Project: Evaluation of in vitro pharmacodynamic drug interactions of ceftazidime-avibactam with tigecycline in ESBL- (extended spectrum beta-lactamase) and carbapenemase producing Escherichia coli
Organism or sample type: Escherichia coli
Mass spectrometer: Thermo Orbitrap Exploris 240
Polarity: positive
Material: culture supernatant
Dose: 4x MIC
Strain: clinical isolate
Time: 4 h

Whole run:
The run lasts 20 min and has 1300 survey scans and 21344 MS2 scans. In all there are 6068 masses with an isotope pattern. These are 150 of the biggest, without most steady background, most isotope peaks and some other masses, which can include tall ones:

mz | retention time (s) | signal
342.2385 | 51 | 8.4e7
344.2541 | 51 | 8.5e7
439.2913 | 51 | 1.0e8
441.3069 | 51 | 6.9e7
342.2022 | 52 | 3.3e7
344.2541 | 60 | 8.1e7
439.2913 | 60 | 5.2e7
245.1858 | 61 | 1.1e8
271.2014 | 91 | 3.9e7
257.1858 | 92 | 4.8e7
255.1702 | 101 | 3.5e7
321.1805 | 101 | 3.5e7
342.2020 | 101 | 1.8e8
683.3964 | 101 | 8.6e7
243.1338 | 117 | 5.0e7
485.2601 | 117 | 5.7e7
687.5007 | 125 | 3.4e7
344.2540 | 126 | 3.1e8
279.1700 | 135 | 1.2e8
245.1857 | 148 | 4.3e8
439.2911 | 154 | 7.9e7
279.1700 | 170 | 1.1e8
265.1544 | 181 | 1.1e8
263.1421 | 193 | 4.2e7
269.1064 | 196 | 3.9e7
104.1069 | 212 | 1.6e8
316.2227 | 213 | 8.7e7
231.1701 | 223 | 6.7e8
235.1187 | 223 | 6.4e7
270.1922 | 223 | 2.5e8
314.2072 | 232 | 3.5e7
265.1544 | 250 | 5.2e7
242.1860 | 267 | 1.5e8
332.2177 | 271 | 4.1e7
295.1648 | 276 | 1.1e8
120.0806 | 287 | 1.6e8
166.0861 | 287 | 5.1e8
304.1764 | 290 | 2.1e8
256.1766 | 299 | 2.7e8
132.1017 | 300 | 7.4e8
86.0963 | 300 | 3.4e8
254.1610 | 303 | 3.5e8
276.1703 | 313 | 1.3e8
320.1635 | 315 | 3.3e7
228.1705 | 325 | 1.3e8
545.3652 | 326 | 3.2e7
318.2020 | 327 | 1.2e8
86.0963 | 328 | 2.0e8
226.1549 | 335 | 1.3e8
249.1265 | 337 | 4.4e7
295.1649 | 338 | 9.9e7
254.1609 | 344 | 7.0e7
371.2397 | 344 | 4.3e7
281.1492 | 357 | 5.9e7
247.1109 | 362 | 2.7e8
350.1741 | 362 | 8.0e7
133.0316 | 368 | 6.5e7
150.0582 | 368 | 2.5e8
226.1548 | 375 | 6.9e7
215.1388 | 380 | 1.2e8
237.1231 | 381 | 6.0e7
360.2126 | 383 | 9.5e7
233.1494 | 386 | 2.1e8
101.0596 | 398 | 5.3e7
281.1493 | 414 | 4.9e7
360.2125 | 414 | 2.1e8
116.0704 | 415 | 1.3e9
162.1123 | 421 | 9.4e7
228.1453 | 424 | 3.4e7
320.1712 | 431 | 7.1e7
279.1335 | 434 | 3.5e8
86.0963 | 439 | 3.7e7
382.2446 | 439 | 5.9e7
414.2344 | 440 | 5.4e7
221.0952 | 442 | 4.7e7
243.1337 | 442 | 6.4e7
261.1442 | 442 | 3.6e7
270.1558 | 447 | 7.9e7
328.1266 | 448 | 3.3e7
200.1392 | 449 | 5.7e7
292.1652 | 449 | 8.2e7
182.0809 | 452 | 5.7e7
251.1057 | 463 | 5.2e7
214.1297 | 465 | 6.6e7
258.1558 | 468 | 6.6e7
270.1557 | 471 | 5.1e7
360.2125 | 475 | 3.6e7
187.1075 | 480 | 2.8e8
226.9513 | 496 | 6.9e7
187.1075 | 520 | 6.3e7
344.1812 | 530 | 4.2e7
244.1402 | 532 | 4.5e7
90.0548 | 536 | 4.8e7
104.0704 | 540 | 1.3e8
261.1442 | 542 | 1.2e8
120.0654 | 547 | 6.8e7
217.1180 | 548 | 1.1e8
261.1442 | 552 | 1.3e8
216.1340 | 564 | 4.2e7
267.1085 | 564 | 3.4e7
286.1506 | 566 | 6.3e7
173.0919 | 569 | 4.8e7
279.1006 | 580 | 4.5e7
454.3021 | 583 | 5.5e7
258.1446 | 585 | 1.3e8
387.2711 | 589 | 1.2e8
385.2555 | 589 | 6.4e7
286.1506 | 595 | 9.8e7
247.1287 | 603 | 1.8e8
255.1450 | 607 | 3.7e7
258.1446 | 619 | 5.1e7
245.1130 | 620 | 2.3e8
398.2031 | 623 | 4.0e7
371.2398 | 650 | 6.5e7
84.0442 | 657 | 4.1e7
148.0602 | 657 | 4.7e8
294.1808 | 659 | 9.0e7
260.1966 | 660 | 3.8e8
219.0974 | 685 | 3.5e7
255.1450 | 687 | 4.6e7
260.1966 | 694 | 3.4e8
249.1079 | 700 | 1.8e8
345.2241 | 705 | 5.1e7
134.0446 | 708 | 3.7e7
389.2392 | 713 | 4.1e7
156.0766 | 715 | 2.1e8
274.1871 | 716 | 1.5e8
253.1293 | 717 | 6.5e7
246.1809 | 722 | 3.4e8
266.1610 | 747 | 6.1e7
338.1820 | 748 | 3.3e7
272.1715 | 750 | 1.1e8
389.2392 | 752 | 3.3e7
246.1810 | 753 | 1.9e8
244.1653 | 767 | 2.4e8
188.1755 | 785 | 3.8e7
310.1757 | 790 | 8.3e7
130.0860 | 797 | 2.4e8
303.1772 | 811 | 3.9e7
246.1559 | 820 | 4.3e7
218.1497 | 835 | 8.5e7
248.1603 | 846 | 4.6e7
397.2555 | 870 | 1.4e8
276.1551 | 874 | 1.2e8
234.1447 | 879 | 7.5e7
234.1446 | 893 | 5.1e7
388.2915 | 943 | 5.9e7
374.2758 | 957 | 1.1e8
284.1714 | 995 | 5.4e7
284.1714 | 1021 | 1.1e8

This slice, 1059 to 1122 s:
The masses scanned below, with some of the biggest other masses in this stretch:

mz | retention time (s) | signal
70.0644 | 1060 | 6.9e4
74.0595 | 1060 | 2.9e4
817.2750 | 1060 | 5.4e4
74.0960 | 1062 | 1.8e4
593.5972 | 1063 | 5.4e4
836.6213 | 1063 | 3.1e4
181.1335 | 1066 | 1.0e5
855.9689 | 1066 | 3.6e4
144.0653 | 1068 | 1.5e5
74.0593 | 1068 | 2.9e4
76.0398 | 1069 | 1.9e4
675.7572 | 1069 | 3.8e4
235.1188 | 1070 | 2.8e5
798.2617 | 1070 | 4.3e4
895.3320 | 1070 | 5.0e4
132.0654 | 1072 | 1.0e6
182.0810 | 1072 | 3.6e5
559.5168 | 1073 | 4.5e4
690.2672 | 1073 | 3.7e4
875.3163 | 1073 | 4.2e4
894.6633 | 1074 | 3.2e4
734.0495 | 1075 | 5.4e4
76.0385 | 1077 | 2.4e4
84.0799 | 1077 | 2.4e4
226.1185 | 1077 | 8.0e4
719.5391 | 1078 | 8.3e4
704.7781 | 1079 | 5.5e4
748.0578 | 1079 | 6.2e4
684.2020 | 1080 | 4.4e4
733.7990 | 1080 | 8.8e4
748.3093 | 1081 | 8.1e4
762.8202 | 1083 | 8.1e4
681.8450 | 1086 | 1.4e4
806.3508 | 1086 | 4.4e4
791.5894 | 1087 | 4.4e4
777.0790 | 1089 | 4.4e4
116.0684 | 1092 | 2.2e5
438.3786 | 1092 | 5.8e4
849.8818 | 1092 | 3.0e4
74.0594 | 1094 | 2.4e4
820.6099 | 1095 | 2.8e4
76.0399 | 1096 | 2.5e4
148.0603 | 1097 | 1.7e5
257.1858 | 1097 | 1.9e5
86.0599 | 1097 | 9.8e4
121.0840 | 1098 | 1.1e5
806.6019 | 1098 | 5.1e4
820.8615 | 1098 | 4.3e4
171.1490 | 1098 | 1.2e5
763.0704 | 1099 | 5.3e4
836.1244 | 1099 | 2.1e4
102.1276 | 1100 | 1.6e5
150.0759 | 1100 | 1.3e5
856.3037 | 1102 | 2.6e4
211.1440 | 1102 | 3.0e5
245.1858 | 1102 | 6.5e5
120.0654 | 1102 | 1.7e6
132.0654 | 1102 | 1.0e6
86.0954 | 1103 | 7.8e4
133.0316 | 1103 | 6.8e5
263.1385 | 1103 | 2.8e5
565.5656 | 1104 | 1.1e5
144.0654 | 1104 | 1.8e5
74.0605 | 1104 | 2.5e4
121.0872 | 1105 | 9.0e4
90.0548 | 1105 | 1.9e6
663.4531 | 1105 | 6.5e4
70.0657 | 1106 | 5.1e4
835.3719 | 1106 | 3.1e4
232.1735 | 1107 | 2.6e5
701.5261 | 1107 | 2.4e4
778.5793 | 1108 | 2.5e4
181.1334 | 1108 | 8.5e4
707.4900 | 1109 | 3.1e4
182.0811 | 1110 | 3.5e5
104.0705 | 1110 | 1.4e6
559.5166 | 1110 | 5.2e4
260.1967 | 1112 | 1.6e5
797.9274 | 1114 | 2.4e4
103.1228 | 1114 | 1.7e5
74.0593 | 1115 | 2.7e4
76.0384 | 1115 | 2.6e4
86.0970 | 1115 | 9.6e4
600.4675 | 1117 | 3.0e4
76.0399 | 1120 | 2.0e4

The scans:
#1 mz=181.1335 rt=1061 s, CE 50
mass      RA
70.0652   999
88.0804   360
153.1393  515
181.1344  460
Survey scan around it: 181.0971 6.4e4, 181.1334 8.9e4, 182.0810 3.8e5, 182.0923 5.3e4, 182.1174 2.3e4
Ion C10H17N2O+, likely [M+H]+ of C10H16N2O; structure open.
Chance of each structure for C10H16N2O [M+H]+: 2-(3,4-dihydro-2H-pyrrol-4-yl)piperidine-1-carbaldehyde, O=CN1CCCCC1C1C=NCC1 0.15; Smipine, O=CN1CCCCC1C1=NCCC1 0.06; other 0.79
Peaks: 70.0652: C4H8N+; 153.1393: C9H17N2+ loss of CO; 181.1344: precursor

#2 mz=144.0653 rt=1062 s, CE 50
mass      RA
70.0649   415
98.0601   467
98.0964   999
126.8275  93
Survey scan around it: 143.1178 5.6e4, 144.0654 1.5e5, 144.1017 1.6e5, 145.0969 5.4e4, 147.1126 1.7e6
Composition C6H10NO3+; not identified further. The spectrum may be mixed.

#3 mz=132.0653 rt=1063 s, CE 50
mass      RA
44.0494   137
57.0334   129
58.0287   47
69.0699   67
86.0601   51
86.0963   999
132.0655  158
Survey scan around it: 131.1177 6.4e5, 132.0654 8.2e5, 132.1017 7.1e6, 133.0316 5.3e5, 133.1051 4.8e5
Composition C5H10NO3+; not identified further. Much of the strong signal is not assigned to this ion. The spectrum may be mixed.

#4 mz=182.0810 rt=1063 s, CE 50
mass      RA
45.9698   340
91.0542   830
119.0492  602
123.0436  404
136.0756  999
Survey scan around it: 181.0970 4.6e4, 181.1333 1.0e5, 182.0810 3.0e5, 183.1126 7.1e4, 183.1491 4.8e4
[M+H]+ of C9H11NO3; a weak lead is Tyrosine, NC(Cc1ccc(O)cc1)C(=O)O or something close to it.
Chance of each structure for C9H11NO3 [M+H]+: Tyrosine, NC(Cc1ccc(O)cc1)C(=O)O 0.43; 3-Hydroxyphenylalanine, NC(Cc1cccc(O)c1)C(=O)O 0.05; other 0.52
Peaks: 91.0542: C7H7+ loss of C2H5NO3; 119.0492: C8H7O+ loss of CH5NO2; 123.0436: C7H7O2+ loss of C2H5NO; 136.0756: C8H10NO+ loss of CH2O2

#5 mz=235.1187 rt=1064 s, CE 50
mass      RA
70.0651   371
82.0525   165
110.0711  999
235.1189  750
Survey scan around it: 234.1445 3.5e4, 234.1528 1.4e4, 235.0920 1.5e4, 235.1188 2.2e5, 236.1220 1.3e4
[M+H]+ of C11H14N4O2, probably Cyclo(his-pro), O=C1C(Cc2cnc[nH]2)N=C(O)C2CCCN12. Class: Carboxylic acids and derivatives.
Chance of each structure for C11H14N4O2 [M+H]+: Cyclo(his-pro), O=C1C(Cc2cnc[nH]2)N=C(O)C2CCCN12 0.85; other 0.15
Peaks: 70.0651: C4H8N+ pyrrolinium (proline/pyrrolidine immonium); 110.0711: C5H8N3+ histidine immonium; 235.1189: precursor

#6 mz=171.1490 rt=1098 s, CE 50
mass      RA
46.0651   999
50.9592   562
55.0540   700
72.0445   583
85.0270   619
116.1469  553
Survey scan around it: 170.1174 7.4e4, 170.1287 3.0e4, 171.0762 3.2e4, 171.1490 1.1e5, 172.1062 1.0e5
Ion C9H19N2O+, likely [M+H]+ of C9H18N2O; structure open.
Chance of each structure for C9H18N2O [M+H]+: 1-Cyclohexyl-3-ethylurea, CCNC(=O)NC1CCCCC1 0.11; other 0.89
Peaks: 46.0651: C2H8N+; 55.0540: C4H7+; 72.0445: C3H6NO+ loss of C6H13N

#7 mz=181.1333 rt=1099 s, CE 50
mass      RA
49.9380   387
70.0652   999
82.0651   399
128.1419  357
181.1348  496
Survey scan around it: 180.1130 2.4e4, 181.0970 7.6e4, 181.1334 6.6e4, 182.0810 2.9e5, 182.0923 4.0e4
Ion C10H17N2O+, likely [M+H]+ of C10H16N2O; structure open. The spectrum may be mixed.
Peaks: 70.0652: C4H8N+; 82.0651: C5H8N+ loss of C5H9NO; 181.1348: precursor

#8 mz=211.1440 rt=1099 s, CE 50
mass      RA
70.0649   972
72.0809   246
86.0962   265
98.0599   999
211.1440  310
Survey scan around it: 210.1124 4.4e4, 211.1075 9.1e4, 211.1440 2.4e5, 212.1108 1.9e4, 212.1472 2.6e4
Ion C11H19N2O2+, likely [M+H]+ of C11H18N2O2; structure open.
Chance of each structure for C11H18N2O2 [M+H]+: Cyclo(proline-leucine), CC(C)CC1NC(=O)C2CCCN2C1=O 0.28; other 0.72
Peaks: 70.0649: C4H8N+; 72.0809: C4H10N+; 86.0962: C5H12N+; 98.0599: C5H8NO+; 211.1440: precursor

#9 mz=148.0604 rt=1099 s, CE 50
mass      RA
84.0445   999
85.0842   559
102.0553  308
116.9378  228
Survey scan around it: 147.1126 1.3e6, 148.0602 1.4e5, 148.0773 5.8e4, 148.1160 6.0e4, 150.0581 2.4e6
Ion C5H10NO4+, likely [M+H]+ of C5H9NO4; structure open. Class: Carboxylic acids and derivatives. The spectrum may be mixed.
Peaks: 84.0445: C4H6NO+ loss of CH2O2 + H2O; 102.0553: C4H8NO2+ loss of CH2O2

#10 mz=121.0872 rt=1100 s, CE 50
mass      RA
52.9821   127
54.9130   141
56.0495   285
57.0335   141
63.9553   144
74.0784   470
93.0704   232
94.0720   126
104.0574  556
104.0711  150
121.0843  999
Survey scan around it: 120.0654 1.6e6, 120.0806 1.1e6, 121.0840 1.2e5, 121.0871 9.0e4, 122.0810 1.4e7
Low-mass fragments fit 56.0495 C3H6N+. The spectrum may be mixed.

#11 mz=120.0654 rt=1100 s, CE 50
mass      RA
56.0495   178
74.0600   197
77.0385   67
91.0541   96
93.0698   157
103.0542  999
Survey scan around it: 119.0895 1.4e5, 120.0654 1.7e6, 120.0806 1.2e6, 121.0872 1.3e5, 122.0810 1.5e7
Composition C4H10NO3+; not identified further.

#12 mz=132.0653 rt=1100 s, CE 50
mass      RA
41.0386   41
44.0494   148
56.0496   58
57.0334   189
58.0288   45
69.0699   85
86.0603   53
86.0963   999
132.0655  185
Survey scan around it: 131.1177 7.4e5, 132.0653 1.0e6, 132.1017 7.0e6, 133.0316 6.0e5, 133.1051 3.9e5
Composition C5H10NO3+; not identified further. Much of the strong signal is not assigned to this ion. The spectrum may be mixed.

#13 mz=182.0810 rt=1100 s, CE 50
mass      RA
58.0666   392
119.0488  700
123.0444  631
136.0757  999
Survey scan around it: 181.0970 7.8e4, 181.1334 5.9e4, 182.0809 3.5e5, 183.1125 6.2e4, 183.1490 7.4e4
[M+H]+ of C9H11NO3; a weak lead is Tyrosine, NC(Cc1ccc(O)cc1)C(=O)O or something close to it.
Peaks: 119.0488: C8H7O+ loss of CH5NO2; 123.0444: C7H7O2+ loss of C2H5NO; 136.0757: C8H10NO+ loss of CH2O2

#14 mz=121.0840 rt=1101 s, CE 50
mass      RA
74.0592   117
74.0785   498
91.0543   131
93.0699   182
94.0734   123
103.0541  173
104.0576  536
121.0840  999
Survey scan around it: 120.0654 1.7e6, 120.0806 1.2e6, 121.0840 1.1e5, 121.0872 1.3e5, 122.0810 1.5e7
Composition C8H10N+; not identified further. The selected precursor is its M+1 isotope peak. The spectrum may be mixed.

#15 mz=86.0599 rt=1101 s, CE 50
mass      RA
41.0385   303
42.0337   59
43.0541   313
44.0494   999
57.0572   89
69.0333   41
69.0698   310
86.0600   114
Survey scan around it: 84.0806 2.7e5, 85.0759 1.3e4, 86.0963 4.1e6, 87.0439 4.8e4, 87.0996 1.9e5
Ion C4H8NO+, likely [M+H]+ of C4H7NO; structure open. The spectrum may be mixed.
Chance of each structure for C4H7NO [M+H]+: pyrrolidin-3-one, O=C1CCNC1 0.10; 2-methylazetidin-3-one, CC1NCC1=O 0.03; other 0.87
Peaks: 41.0385: C3H5+ loss of CH3NO; 42.0337: C2H4N+ loss of C2H4O; 43.0541: C3H7+ loss of HNCO; 44.0494: C2H6N+ loss of C2H2O; 69.0333: C4H5O+ loss of NH3; 86.0600: precursor

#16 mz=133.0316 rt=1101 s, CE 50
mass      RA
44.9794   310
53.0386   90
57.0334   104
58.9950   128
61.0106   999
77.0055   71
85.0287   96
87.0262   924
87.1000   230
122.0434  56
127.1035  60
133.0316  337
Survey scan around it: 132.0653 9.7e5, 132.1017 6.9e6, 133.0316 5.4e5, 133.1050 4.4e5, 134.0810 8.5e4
Ion C5H9O2S+, likely [M+H]+ of C5H8O2S; structure open. The spectrum may be mixed.
Chance of each structure for C5H8O2S [M+H]+: 3-methylsulfanyloxolan-2-one, CSC1CCOC1=O 0.19; other 0.81
Peaks: 44.9794: CHS+ loss of C4H8O2; 53.0386: C4H5+ loss of CH4O2S; 57.0334: C3H5O+ loss of C2H4OS; 58.9950: C2H3S+ loss of C3H6O2; 61.0106: C2H5S+ loss of C3H4O2; 77.0055: C2H5OS+ loss of C3H4O; 85.0287: C4H5O2+ loss of CH4S; 87.0262: C4H7S+ loss of CH2O2; 133.0316: precursor

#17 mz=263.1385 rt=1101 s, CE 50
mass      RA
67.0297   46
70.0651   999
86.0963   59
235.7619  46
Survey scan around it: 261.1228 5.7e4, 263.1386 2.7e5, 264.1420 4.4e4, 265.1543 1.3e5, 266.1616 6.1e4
Tentative composition C14H19N2O3+.
Chance of each structure for C14H18N2O3 [M+H]+: Prolylyphenylalanine, O=C(O)C(Cc1ccccc1)NC(=O)C1CCCN1 0.28; other 0.72
Peaks: 67.0297: C3H3N2+; 70.0651: C4H8N+; 86.0963: C5H12N+

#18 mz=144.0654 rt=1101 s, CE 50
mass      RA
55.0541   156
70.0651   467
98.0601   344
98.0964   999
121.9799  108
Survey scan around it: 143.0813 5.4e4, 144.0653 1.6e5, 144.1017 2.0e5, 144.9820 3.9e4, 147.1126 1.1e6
Ion C6H10NO3+, likely [M+H]+ of C6H9NO3; structure open. The spectrum may be mixed.

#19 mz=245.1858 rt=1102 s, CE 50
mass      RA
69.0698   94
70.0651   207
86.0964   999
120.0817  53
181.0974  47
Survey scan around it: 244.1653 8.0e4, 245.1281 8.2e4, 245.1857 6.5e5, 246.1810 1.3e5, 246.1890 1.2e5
[M+H]+ of C12H24N2O3; a weak lead is H-Leu-Ile-OH, CCC(C)C(NC(=O)C(N)CC(C)C)C(=O)O or something close to it.
Peaks: 69.0698: C5H9+; 70.0651: C4H8N+; 86.0964: C5H12N+; 120.0817: C8H10N+

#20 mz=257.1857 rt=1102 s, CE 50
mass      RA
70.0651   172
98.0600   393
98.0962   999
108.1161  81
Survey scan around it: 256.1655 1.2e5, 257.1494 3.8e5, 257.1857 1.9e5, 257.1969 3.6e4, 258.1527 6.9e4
Tentative composition C13H25N2O3+. The spectrum may be mixed.
Peaks: 70.0651: C4H8N+; 98.0600: C5H8NO+; 98.0962: C6H12N+

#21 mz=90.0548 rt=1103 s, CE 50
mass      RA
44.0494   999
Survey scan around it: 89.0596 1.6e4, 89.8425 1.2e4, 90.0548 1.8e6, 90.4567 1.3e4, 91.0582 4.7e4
Tentatively Alanine, CC(N)C(=O)O (C3H7NO2, [M+H]+). Class: Carboxylic acids and derivatives.
Chance of each structure for C3H7NO2 [M+H]+: Alanine, CC(N)C(=O)O 0.51; Sarcosine, CNCC(=O)O 0.13; other 0.36
Peaks: 44.0494: C2H6N+ loss of CH2O2

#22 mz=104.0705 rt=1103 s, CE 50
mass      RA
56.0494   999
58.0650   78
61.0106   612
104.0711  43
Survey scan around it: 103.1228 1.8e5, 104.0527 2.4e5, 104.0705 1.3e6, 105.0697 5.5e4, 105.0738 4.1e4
Ion C4H10NO2+, likely [M+H]+ of C4H9NO2; structure open.
Chance of each structure for C4H9NO2 [M+H]+: (3-aminooxetan-3-yl)methanol, NC1(CO)COC1 0.11; other 0.89
Peaks: 56.0494: C3H6N+ loss of CH4O2; 58.0650: C3H8N+ loss of CH2O2; 104.0711: precursor

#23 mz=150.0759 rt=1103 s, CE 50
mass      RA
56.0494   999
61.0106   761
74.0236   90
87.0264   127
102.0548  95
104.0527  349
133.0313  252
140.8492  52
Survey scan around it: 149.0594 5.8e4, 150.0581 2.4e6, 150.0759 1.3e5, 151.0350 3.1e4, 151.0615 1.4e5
Ion C5H12NO4+, likely [M+H]+ of C5H11NO4; structure open. Much of the strong signal is not assigned to this ion. The spectrum may be mixed.

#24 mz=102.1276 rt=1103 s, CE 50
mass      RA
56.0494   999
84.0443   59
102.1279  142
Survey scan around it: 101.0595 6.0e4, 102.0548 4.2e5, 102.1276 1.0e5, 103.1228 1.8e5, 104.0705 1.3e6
Composition C6H16N+; not identified further. The spectrum may be mixed.

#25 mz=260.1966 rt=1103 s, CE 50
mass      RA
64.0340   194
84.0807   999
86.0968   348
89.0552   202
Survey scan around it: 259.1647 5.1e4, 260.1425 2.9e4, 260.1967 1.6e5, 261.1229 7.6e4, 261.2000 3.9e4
[M+H]+ of C12H25N3O3; probably H-Lys-Leu-OH, CC(C)CC(NC(=O)C(N)CCCCN)C(=O)O or a near isomer.
Chance of each structure for C12H25N3O3 [M+H]+: H-Lys-Leu-OH, CC(C)CC(NC(=O)C(N)CCCCN)C(=O)O 0.27; other 0.73
Peaks: 84.0807: C5H10N+; 86.0968: C5H12N+

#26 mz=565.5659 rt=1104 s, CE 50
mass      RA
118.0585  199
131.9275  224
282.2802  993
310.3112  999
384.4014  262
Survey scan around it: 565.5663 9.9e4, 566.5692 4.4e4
Composition C36H73N2O2+; not identified further.

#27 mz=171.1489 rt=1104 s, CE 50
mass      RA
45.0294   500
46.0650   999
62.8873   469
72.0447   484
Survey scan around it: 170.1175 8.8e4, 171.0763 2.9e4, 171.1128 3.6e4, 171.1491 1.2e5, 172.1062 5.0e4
Ion C9H19N2O+, likely [M+H]+ of C9H18N2O; structure open.
Peaks: 46.0650: C2H8N+; 72.0447: C3H6NO+ loss of C6H13N

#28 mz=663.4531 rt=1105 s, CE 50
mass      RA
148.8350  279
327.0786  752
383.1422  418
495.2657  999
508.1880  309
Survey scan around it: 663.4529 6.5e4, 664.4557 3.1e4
Composition C42H64O4P+; not identified further. Class: Organic phosphoric acids and derivatives.
Chance of each structure for C42H63O4P [M+H]+: Tris(2,4-di-tert-butylphenyl)phosphate, CC(C)(C)c1ccc(OP(=O)(Oc2ccc(C(C)(C)C)cc2C(C)(C)C)Oc2ccc(C(C)(C)C)cc2C(C)(C)C)c(C(C)(C)C)c1 0.10; tris[4-(2,4,4-trimethylpentan-2-yl)phenyl] phosphate, CC(C)(C)CC(C)(C)c1ccc(OP(=O)(Oc2ccc(C(C)(C)CC(C)(C)C)cc2)Oc2ccc(C(C)(C)CC(C)(C)C)cc2)cc1 0.03; other 0.87
Peaks: 327.0786: C18H16O4P+; 495.2657: C30H40O4P+

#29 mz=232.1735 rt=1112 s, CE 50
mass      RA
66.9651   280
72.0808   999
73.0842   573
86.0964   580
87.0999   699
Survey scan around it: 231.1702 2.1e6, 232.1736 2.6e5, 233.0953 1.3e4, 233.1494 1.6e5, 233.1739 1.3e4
[M+H]+ of C11H22N2O3; a weak lead is ValylIsoleucine, CCC(C)C(NC(=O)C(N)C(C)C)C(=O)O or something close to it. The selected precursor is its M+1 isotope peak.

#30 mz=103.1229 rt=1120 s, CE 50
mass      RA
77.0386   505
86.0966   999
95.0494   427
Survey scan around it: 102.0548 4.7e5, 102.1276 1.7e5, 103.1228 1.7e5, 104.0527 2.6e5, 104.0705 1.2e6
Ion C5H15N2+, likely [M+H]+ of C5H14N2; structure open. Class: Organonitrogen compounds.
Chance of each structure for C5H14N2 [M+H]+: Cadaverine, NCCCCCN 0.15; Dimethylaminopropylamine, CN(C)CCCN 0.15; other 0.70
Peaks: 86.0966: C5H12N+ loss of NH3

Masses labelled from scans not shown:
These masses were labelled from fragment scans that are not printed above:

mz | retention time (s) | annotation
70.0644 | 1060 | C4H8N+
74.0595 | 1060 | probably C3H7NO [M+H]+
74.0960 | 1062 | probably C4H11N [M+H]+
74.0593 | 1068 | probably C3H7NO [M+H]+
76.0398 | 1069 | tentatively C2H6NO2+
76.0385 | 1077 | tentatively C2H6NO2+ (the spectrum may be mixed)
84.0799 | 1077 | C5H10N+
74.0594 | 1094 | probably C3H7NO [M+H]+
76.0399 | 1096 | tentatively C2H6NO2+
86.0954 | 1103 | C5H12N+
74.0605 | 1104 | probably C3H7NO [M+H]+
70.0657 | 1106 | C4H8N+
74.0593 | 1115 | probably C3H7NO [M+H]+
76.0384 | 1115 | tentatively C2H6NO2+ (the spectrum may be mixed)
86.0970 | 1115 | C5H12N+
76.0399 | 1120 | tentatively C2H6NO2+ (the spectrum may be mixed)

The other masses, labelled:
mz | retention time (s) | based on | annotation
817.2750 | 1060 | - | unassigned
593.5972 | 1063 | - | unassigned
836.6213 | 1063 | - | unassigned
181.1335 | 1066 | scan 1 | probably C10H16N2O [M+H]+
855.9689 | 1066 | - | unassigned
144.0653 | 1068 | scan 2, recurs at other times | probably C6H10NO3+ (the spectrum may be mixed) (perhaps background, or a peak's tail)
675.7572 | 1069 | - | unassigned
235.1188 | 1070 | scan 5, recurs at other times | likely Cyclo(his-pro), C11H14N4O2 [M+H]+ (perhaps background, or a peak's tail)
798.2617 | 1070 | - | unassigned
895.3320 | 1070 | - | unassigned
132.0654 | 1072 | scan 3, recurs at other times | probably C5H10NO3+ (the spectrum may be mixed) (perhaps background, or a peak's tail)
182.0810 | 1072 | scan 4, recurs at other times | tentatively Tyrosine or an isomer, C9H11NO3 [M+H]+ (perhaps background, or a peak's tail)
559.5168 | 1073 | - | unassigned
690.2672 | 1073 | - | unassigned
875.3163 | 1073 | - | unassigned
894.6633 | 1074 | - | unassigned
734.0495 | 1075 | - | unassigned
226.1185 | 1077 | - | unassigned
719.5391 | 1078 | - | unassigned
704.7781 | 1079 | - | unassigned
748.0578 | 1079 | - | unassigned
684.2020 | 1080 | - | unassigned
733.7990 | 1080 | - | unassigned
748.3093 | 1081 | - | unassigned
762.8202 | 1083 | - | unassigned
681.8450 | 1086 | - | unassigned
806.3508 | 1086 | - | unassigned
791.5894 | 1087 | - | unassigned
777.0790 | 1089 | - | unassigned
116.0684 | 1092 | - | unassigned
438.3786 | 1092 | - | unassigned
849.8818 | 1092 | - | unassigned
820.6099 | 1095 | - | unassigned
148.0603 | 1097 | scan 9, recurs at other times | probably C5H9NO4 [M+H]+ (the spectrum may be mixed) (perhaps background, or a peak's tail)
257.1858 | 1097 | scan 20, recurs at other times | tentatively C13H25N2O3+ (the spectrum may be mixed) (perhaps background, or a peak's tail)
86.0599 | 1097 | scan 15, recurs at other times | probably C4H7NO [M+H]+ (the spectrum may be mixed) (perhaps background, or a peak's tail)
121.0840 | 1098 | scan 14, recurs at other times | perhaps an isotope peak of C8H10N+ (perhaps background, or a peak's tail)
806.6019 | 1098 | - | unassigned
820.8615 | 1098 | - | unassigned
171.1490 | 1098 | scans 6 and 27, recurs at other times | probably C9H18N2O [M+H]+ (perhaps background, or a peak's tail)
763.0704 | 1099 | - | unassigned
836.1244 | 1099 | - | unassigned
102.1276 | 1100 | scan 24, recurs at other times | probably C6H16N+ (the spectrum may be mixed) (perhaps background, or a peak's tail)
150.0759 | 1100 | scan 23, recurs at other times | probably C5H11NO4 [M+H]+ (the spectrum may be mixed) (perhaps background, or a peak's tail)
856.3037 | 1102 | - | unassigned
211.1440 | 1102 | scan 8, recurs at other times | probably C11H18N2O2 [M+H]+ (perhaps background, or a peak's tail)
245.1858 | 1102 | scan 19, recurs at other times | tentatively H-Leu-Ile-OH or an isomer, C12H24N2O3 [M+H]+ (perhaps background, or a peak's tail)
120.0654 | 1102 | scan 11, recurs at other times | probably C4H10NO3+ (perhaps background, or a peak's tail)
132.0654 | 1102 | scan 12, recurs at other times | probably C5H10NO3+ (the spectrum may be mixed) (perhaps background, or a peak's tail)
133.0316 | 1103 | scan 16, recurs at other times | probably C5H8O2S [M+H]+ (the spectrum may be mixed) (perhaps background, or a peak's tail)
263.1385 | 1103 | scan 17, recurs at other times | tentatively C14H19N2O3+ (perhaps background, or a peak's tail)
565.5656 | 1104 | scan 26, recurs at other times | probably C36H73N2O2+ (perhaps background, or a peak's tail)
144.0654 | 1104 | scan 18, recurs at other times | probably C6H9NO3 [M+H]+ (the spectrum may be mixed) (perhaps background, or a peak's tail)
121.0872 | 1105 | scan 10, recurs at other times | unassigned (perhaps background, or a peak's tail)
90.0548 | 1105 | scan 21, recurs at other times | tentatively Alanine, C3H7NO2 [M+H]+ (perhaps background, or a peak's tail)
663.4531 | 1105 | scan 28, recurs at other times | C42H64O4P+ (perhaps background, or a peak's tail)
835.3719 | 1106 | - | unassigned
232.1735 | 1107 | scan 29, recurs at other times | perhaps an isotope peak of C11H23N2O3+ (perhaps background, or a peak's tail)
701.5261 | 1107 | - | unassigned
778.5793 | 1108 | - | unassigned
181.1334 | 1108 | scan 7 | probably C10H16N2O [M+H]+ (the spectrum may be mixed)
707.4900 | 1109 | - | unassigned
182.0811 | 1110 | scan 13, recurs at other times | tentatively Tyrosine or an isomer, C9H11NO3 [M+H]+ (perhaps background, or a peak's tail)
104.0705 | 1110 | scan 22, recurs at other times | probably C4H9NO2 [M+H]+ (perhaps background, or a peak's tail)
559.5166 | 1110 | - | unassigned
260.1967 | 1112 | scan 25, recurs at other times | likely H-Lys-Leu-OH or an isomer, C12H25N3O3 [M+H]+ (perhaps background, or a peak's tail)
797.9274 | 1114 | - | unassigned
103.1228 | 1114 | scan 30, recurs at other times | probably C5H14N2 [M+H]+ (perhaps background, or a peak's tail)
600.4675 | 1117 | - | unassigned